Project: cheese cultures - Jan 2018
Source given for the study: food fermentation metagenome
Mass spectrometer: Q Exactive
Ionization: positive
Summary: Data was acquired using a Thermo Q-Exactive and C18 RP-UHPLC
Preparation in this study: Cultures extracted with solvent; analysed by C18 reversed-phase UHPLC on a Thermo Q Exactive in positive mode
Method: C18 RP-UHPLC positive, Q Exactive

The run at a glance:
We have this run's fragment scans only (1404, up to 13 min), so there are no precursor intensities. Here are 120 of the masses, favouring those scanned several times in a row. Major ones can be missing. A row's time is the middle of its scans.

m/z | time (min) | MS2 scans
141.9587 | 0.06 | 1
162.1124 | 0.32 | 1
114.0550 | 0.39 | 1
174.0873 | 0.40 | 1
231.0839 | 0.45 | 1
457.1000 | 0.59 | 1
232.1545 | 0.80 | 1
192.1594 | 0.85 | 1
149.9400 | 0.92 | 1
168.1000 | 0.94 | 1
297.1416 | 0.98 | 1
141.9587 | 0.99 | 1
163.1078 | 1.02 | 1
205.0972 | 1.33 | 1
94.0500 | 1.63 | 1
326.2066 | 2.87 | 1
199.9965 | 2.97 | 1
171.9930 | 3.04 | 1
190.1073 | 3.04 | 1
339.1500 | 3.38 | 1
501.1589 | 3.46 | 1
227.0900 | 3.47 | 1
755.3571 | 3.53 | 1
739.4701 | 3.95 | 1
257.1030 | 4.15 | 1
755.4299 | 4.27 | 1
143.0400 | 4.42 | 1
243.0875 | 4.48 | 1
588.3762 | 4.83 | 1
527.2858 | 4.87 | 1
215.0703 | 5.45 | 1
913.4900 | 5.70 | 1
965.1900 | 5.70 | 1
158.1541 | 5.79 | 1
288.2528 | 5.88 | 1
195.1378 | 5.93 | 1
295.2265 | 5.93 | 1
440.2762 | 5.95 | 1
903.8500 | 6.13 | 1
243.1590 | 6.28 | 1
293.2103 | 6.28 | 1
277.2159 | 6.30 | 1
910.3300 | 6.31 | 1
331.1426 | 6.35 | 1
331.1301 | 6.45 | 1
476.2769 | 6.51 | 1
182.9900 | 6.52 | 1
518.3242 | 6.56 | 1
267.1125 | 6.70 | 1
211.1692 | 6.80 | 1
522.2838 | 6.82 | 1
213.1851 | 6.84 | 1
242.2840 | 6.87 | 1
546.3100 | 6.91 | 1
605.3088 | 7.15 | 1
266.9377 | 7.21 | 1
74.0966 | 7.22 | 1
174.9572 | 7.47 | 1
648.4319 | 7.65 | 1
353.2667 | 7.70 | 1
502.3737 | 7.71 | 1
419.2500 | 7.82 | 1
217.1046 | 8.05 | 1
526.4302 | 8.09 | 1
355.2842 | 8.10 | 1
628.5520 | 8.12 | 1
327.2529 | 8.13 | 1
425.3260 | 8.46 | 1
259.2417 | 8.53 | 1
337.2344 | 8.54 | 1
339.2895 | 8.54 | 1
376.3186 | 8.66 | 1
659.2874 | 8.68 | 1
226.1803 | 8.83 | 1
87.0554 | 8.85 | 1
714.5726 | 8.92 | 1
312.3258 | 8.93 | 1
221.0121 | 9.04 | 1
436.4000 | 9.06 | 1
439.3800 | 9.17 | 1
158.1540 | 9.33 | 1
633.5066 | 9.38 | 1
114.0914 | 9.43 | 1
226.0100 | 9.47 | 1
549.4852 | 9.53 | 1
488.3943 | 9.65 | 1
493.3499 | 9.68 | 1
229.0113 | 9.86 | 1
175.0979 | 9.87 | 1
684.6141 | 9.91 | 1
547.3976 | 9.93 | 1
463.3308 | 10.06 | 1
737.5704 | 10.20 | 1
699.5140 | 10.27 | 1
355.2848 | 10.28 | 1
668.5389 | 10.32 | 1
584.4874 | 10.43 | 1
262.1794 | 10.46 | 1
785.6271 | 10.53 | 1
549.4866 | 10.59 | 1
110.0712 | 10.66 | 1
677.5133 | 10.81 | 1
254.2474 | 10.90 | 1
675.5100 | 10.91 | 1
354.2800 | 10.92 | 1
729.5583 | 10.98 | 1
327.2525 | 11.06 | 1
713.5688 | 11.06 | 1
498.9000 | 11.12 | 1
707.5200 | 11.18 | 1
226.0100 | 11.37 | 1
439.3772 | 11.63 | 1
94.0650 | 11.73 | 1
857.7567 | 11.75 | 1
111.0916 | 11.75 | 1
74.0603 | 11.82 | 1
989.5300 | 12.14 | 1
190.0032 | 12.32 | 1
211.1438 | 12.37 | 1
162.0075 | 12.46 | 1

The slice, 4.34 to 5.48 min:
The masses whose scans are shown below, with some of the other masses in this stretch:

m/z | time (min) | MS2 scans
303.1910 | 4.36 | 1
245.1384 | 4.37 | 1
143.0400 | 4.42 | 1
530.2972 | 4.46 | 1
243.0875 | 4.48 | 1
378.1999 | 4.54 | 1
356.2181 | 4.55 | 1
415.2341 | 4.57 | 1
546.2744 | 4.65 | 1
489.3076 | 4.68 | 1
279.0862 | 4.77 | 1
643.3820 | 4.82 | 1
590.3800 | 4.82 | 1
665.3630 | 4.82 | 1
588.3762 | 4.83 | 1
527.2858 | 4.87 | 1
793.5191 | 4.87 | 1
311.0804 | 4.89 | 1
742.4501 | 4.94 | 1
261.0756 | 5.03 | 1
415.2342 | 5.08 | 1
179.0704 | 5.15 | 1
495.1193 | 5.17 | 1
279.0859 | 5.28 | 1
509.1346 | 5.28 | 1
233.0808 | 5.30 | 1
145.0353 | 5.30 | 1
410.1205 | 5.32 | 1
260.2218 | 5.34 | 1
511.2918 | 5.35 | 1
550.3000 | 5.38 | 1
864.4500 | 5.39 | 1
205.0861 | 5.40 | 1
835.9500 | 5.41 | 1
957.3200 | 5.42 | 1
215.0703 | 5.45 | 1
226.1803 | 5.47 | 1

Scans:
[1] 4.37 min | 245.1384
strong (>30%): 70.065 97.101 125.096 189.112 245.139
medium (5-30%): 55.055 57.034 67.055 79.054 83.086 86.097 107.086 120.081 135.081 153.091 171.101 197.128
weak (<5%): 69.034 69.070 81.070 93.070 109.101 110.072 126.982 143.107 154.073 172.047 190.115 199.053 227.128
Neutral losses: C6H10O5 to 83.086. Small ions: 125.096 C8H13O+, 120.081 C8H10N+, 107.086 C8H11+, 97.101 C7H13+, 86.097 C5H12N+, 83.086 C6H11+, 79.054 C6H7+, 70.065 C4H8N+, 67.055 C5H7+, 57.034 C3H5O+, 55.055 C4H7+. Often a marker: 120.081 (phenylalanine immonium), 86.097 (leucine or isoleucine immonium), 70.065 (proline immonium); isomers are possible. Formula: undetermined. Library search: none.

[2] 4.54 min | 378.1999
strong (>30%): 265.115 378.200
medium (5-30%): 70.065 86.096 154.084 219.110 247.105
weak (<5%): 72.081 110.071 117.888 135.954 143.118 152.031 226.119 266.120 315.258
C17H29N3NaO5+; most likely C17H29N3O5 as [M+Na]+. No structure assigned. Estimated probability 0.96.
Assigned peaks:
- 70.065: C4H8N+
- 86.096: C5H12N+
- 152.031: C5H7NNaO3+
- 154.084: C6H13NNaO2+
- 219.110: C10H16N2NaO2+
- 247.105: C11H16N2NaO3+
- 265.115: C11H18N2NaO4+
- 378.200: precursor
Ranked candidates for C17H29N3O5 [M+Na]+:
- 0.05 CC(C)CC(NC(=O)C(CC(C)C)NC(=O)C1CCC(=O)N1)C(=O)O (in silico)
- 0.04 CCC(C)C(NC(=O)C1CCC(=O)N1)C(=O)NC(CC(C)C)C(=O)O (in silico)
- 0.03 CCC(C)C(NC(=O)C(NC(=O)C1CCC(=O)N1)C(C)CC)C(=O)O (in silico)
- 0.03 CCC(C)C(NC(=O)C(CC(C)C)NC(=O)C1CCC(=O)N1)C(=O)O (in silico)
- 0.85 none of these

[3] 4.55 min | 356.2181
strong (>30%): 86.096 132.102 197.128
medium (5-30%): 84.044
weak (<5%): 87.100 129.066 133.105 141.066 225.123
Elutes with scan 2, and together they fit one molecule, C17H29N3O5, as [M+Na]+ there and [M+H]+ here. The ion is then C17H30N3O5+.
Assigned peaks:
- 84.044: C4H6NO+
- 86.096: C5H12N+
- 129.066: C5H9N2O2+
- 132.102: C6H14NO2+
- 197.128: C10H17N2O2+

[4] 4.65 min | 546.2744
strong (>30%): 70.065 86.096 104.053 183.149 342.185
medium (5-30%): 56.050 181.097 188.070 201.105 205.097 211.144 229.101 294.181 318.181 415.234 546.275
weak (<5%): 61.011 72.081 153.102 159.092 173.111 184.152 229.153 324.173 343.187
C27H40N5O5S+; most likely C27H39N5O5S as [M+H]+. No structure assigned. Estimated probability 1.00.
Assigned peaks:
- 56.050: C3H6N+
- 70.065: C4H8N+
- 86.096: C5H12N+
- 104.053: C4H10NS+
- 181.097: C9H13N2O2+
- 183.149: C10H19N2O+
- 188.070: C11H10NO2+
- 201.105: C9H17N2OS+
- 205.097: C11H13N2O2+
- 211.144: C11H19N2O2+
- 294.181: C15H24N3O3+
- 318.181: C17H24N3O3+
- 415.234: C22H31N4O4+
- 546.275: precursor
Ranked candidates for C27H39N5O5S [M+H]+:
- 0.08 CSCCC(N)C(=O)N1CCCC1C(=O)NC(CC(C)C)C(=O)NC(Cc1c[nH]c2ccccc12)C(=O)O (in silico)
- 0.06 CCC(C)C(NC(=O)C1CCCN1C(=O)C(N)CCSC)C(=O)NC(Cc1c[nH]c2ccccc12)C(=O)O (in silico)
- 0.86 none of these

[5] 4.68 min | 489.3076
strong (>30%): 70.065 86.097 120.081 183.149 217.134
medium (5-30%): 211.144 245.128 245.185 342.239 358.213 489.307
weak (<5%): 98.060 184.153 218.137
C26H41N4O5+; most likely C26H40N4O5 as [M+H]+. No structure assigned. Estimated probability 0.99. Class: Polypeptides.
Assigned peaks:
- 70.065: C4H8N+
- 86.097: C5H12N+
- 120.081: C8H10N+
- 183.149: C10H19N2O+
- 211.144: C11H19N2O2+
- 217.134: C13H17N2O+
- 245.128: C14H17N2O2+
- 245.185: C12H25N2O3+
- 342.239: C17H32N3O4+
- 358.213: C20H28N3O3+
- 489.307: precursor
Ranked candidates for C26H40N4O5 [M+H]+:
- 0.08 CCC(C)C(NC(=O)C(NC(=O)C1CCCN1C(=O)C(N)Cc1ccccc1)C(C)CC)C(=O)O (in silico)
- 0.04 CCC(C)C(NC(=O)C1CCCN1C(=O)C(N)Cc1ccccc1)C(=O)NC(CC(C)C)C(=O)O (in silico)
- 0.03 CCC(C)C(NC(=O)C(CC(C)C)NC(=O)C1CCCN1C(=O)C(N)Cc1ccccc1)C(=O)O (in silico)
- 0.85 none of these

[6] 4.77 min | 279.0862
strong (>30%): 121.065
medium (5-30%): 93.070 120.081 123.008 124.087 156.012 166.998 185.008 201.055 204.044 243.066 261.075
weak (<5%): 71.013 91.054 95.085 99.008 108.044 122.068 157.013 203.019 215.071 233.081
Best formula C14H14O6 as [M+H]+; not identified further.
Assigned peaks:
- 93.070: C7H9+
- 121.065: C8H9O+
- 185.008: C7H5O6+
- 201.055: C12H9O3+
- 243.066: C14H11O4+
- 261.075: C14H13O5+

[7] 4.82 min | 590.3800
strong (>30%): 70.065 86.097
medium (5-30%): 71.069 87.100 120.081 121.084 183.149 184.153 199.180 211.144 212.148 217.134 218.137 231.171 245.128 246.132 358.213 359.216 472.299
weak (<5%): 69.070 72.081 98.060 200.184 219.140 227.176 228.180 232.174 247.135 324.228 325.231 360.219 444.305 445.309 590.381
Best ion formula, uncertain: C32H52N3O7+. Estimated probability 0.65.
Assigned peaks:
- 70.065: C4H8N+
- 86.097: C5H12N+
- 120.081: C8H10N+
- 183.149: C10H19N2O+
- 199.180: C11H23N2O+
- 211.144: C11H19N2O2+
- 217.134: C13H17N2O+
- 227.176: C12H23N2O2+
- 231.171: C11H23N2O3+
- 245.128: C14H17N2O2+
- 358.213: C20H28N3O3+
- 590.381: precursor

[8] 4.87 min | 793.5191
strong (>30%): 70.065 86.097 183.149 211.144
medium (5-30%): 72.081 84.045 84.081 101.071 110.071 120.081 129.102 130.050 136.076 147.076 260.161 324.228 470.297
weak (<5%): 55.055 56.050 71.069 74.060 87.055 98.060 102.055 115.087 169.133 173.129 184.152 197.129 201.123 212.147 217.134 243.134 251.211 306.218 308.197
C39H69N8O9+; most likely C39H68N8O9 as [M+H]+. No structure assigned. Estimated probability 0.92.
Assigned peaks:
- 56.050: C3H6N+
- 70.065: C4H8N+
- 72.081: C4H10N+
- 84.045: C4H6NO+
- 84.081: C5H10N+
- 86.097: C5H12N+
- 101.071: C4H9N2O+
- 110.071: C5H8N3+
- 120.081: C8H10N+
- 129.102: C6H13N2O+
- 130.050: C5H8NO3+
- 136.076: C8H10NO+
- 147.076: C5H11N2O3+
- 183.149: C10H19N2O+
- 211.144: C11H19N2O2+
- 324.228: C17H30N3O3+
- 470.297: C22H40N5O6+

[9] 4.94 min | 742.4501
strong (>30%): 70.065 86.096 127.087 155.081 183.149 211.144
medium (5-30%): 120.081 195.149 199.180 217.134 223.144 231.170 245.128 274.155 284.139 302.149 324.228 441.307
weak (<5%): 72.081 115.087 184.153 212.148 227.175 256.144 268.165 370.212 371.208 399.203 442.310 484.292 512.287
C38H60N7O8+; most likely C38H59N7O8 as [M+H]+. No structure assigned. Estimated probability 0.99. Class: Polypeptides.
Assigned peaks:
- 70.065: C4H8N+
- 86.096: C5H12N+
- 120.081: C8H10N+
- 127.087: C6H11N2O+
- 155.081: C7H11N2O2+
- 183.149: C10H19N2O+
- 195.149: C11H19N2O+
- 199.180: C11H23N2O+
- 211.144: C11H19N2O2+
- 217.134: C13H17N2O+
- 223.144: C12H19N2O2+
- 231.170: C11H23N2O3+
- 245.128: C14H17N2O2+
- 274.155: C15H20N3O2+
- 284.139: C16H18N3O2+
- 302.149: C16H20N3O3+
- 324.228: C17H30N3O3+
- 371.208: C20H27N4O3+
- 441.307: C22H41N4O5+
Ranked candidates for C38H59N7O8 [M+H]+:
- 0.48 CCC(C)C(NC(=O)C(NC(=O)C1CCCN1C(=O)C(Cc1ccccc1)NC(=O)C1CCCN1C(=O)CN)C(C)CC)C(=O)NC(C(=O)O)C(C)C
- 0.12 CCC(C)C(NC(=O)C1CCCN1C(=O)C(Cc1ccccc1)NC(=O)C1CCCN1C(=O)CN)C(=O)NC(CC(C)C)C(=O)NC(C(=O)O)C(C)C
- 0.40 none of these

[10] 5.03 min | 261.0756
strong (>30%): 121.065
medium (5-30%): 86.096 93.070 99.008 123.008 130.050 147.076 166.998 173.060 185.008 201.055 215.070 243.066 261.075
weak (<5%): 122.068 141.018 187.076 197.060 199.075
Ion formula C14H13O5+; adduct and structure open. Estimated probability 1.00.
Assigned peaks:
- 93.070: C7H9+
- 99.008: C4H3O3+
- 121.065: C8H9O+
- 173.060: C11H9O2+
- 201.055: C12H9O3+
- 215.070: C13H11O3+
- 243.066: C14H11O4+
- 261.075: precursor

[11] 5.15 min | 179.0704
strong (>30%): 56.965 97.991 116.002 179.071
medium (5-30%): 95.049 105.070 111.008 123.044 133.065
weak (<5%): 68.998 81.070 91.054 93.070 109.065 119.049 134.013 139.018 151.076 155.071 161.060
Best ion formula, uncertain: C10H11O3+. The call may need more than this one scan. Some main peaks are unassigned, so the spectrum may be mixed.

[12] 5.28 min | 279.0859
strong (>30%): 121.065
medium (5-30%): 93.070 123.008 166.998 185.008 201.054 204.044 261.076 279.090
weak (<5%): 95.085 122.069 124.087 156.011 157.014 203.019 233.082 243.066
C14H15O6+; most likely C14H14O6 as [M+H]+. No structure assigned. Estimated probability 0.88.
Assigned peaks:
- 93.070: C7H9+
- 121.065: C8H9O+
- 157.014: C6H5O5+
- 185.008: C7H5O6+
- 201.054: C12H9O3+
- 243.066: C14H11O4+
- 261.076: C14H13O5+
Ranked candidates for C14H14O6 [M+H]+:
- 0.12 CC=CC=CC=CC(O)=C1C(=O)OC(CC(=O)O)C1=O (in silico)
- 0.88 none of these

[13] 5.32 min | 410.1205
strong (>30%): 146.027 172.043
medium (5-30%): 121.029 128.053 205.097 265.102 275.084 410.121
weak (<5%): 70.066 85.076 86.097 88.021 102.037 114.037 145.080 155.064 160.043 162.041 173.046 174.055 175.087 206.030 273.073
C18H24N3O4S2+; most likely C18H23N3O4S2 as [M+H]+. No structure assigned. Estimated probability 0.94.
Assigned peaks:
- 70.066: C4H8N+
- 102.037: C4H8NS+
- 114.037: C5H8NS+
- 121.029: C7H5O2+
- 128.053: C6H10NS+
- 146.027: C5H8NO2S+
- 172.043: C7H10NO2S+
- 175.087: C10H11N2O+
- 205.097: C11H13N2O2+
- 265.102: C13H17N2O2S+
- 275.084: C14H15N2O2S+
- 410.121: precursor

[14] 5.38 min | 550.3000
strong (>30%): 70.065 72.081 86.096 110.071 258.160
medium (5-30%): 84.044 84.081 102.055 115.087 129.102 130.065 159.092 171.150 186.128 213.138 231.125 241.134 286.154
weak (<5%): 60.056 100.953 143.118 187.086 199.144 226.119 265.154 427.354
C30H40N5O5+; most likely C30H39N5O5 as [M+H]+. No structure assigned. This scan alone may not settle the call. Estimated probability 0.74.
Assigned peaks:
- 70.065: C4H8N+
- 72.081: C4H10N+
- 84.044: C4H6NO+
- 84.081: C5H10N+
- 86.096: C5H12N+
- 102.055: C4H8NO2+
- 110.071: C5H8N3+
- 115.087: C5H11N2O+
- 129.102: C6H13N2O+
- 130.065: C9H8N+
- 159.092: C10H11N2+
- 171.150: C9H19N2O+
- 186.128: C13H16N+
- 199.144: C10H19N2O2+
- 213.138: C14H17N2+
- 226.119: C10H16N3O3+
- 231.125: C12H15N4O+
- 241.134: C15H17N2O+
- 258.160: C15H20N3O+
- 265.154: C14H21N2O3+
- 286.154: C16H20N3O2+
Ranked candidates for C30H39N5O5 [M+H]+:
- 0.39 Psegynamide A, CC(C)C(NC(=O)C(N)Cc1c[nH]c2ccccc12)C(=O)NC(C(=O)NC(Cc1ccccc1)C(=O)O)C(C)C
- 0.61 none of these

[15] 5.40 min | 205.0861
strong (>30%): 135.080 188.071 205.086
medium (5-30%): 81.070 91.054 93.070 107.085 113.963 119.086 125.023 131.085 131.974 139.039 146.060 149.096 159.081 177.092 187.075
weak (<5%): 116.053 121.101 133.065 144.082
Ion formula C12H13O3+; adduct and structure open. Estimated probability 0.99.
Assigned peaks:
- 81.070: C6H9+
- 91.054: C7H7+
- 93.070: C7H9+
- 107.085: C8H11+
- 119.086: C9H11+
- 121.101: C9H13+
- 125.023: C6H5O3+
- 131.085: C10H11+
- 133.065: C9H9O+
- 135.080: C9H11O+
- 139.039: C7H7O3+
- 149.096: C10H13O+
- 159.081: C11H11O+
- 177.092: C11H13O2+
- 187.075: C12H11O2+
- 205.086: precursor

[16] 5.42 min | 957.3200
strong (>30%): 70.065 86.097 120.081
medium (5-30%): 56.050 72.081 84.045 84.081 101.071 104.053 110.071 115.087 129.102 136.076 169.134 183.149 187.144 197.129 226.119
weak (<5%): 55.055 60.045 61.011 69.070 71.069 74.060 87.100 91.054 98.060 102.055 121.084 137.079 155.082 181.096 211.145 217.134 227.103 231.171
Small ions: 169.134 C9H17N2O+, 136.076 C8H10NO+, 129.102 C6H13N2O+, 120.081 C8H10N+, 115.087 C5H11N2O+, 110.071 C5H8N3+, 101.071 C4H9N2O+, 86.097 C5H12N+, 84.081 C5H10N+, 84.045 C4H6NO+, 72.081 C4H10N+, 70.065 C4H8N+, 56.050 C3H6N+. Often a marker: 136.076 (tyrosine immonium), 120.081 (phenylalanine immonium), 86.097 (leucine or isoleucine immonium); isomers are possible. Formula: undetermined. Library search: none.

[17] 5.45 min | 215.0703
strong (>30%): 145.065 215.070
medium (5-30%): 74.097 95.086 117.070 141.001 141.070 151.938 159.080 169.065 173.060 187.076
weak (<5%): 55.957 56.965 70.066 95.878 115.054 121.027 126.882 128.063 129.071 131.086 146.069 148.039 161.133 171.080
Ion formula C13H11O3+; adduct and structure open. Estimated probability 0.99.
Assigned peaks:
- 115.054: C9H7+
- 117.070: C9H9+
- 141.070: C11H9+
- 145.065: C10H9O+
- 159.080: C11H11O+
- 169.065: C12H9O+
- 171.080: C12H11O+
- 173.060: C11H9O2+
- 187.076: C12H11O2+
- 215.070: precursor

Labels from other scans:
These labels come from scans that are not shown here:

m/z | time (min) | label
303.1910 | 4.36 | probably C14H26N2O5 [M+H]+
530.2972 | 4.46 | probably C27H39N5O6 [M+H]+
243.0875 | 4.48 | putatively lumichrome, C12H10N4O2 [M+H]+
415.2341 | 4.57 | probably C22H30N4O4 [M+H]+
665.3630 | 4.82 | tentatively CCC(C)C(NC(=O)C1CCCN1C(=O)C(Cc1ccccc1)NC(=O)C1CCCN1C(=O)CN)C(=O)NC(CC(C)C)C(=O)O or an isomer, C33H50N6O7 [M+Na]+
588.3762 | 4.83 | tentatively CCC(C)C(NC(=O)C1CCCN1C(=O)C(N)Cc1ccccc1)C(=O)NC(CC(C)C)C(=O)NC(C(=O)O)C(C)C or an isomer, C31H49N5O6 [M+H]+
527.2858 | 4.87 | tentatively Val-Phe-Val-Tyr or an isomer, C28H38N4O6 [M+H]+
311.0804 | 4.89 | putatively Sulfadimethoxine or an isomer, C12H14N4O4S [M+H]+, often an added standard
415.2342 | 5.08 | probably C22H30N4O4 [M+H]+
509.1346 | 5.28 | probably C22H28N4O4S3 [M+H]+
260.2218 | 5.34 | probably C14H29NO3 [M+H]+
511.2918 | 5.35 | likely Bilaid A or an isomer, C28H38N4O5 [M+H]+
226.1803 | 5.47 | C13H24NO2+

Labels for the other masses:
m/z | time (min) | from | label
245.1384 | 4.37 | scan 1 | not assigned
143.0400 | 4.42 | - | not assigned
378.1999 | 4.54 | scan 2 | probably C17H29N3O5 [M+Na]+
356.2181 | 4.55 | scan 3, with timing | probably [M+H]+ of the molecule that gives 378.1999 (C17H29N3O5)
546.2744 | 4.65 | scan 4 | probably C27H39N5O5S [M+H]+
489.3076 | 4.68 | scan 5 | probably C26H40N4O5 [M+H]+
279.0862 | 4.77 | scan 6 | probably C14H14O6 [M+H]+
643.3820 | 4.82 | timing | probably [M+H]+ of the molecule that gives 665.3630 (C33H50N6O7)
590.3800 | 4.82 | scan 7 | tentatively C32H52N3O7+
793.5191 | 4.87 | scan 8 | probably C39H68N8O9 [M+H]+
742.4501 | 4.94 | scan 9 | probably C38H59N7O8 [M+H]+
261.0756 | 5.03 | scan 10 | C14H13O5+
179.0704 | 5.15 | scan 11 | tentatively C10H11O3+ (the spectrum may be mixed)
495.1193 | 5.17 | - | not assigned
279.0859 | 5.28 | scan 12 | probably C14H14O6 [M+H]+
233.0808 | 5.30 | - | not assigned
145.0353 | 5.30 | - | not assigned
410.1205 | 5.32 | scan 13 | probably C18H23N3O4S2 [M+H]+
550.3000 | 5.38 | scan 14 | probably C30H39N5O5 [M+H]+
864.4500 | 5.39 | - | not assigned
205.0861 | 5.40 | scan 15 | C12H13O3+
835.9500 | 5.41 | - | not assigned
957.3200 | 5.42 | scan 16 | not assigned
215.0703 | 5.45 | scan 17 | C13H11O3+

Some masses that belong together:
- At 4.54 min, 2 masses probably come from one molecule, C17H29N3O5: 378.1999 [M+Na]+ and 356.2181 [M+H]+.
- At 4.82 min, 2 masses probably come from one molecule, tentatively CCC(C)C(NC(=O)C1CCCN1C(=O)C(Cc1ccccc1)NC(=O)C1CCCN1C(=O)CN)C(=O)NC(CC(C)C)C(=O)O or an isomer (C33H50N6O7): 665.3630 [M+Na]+ and 643.3820 [M+H]+.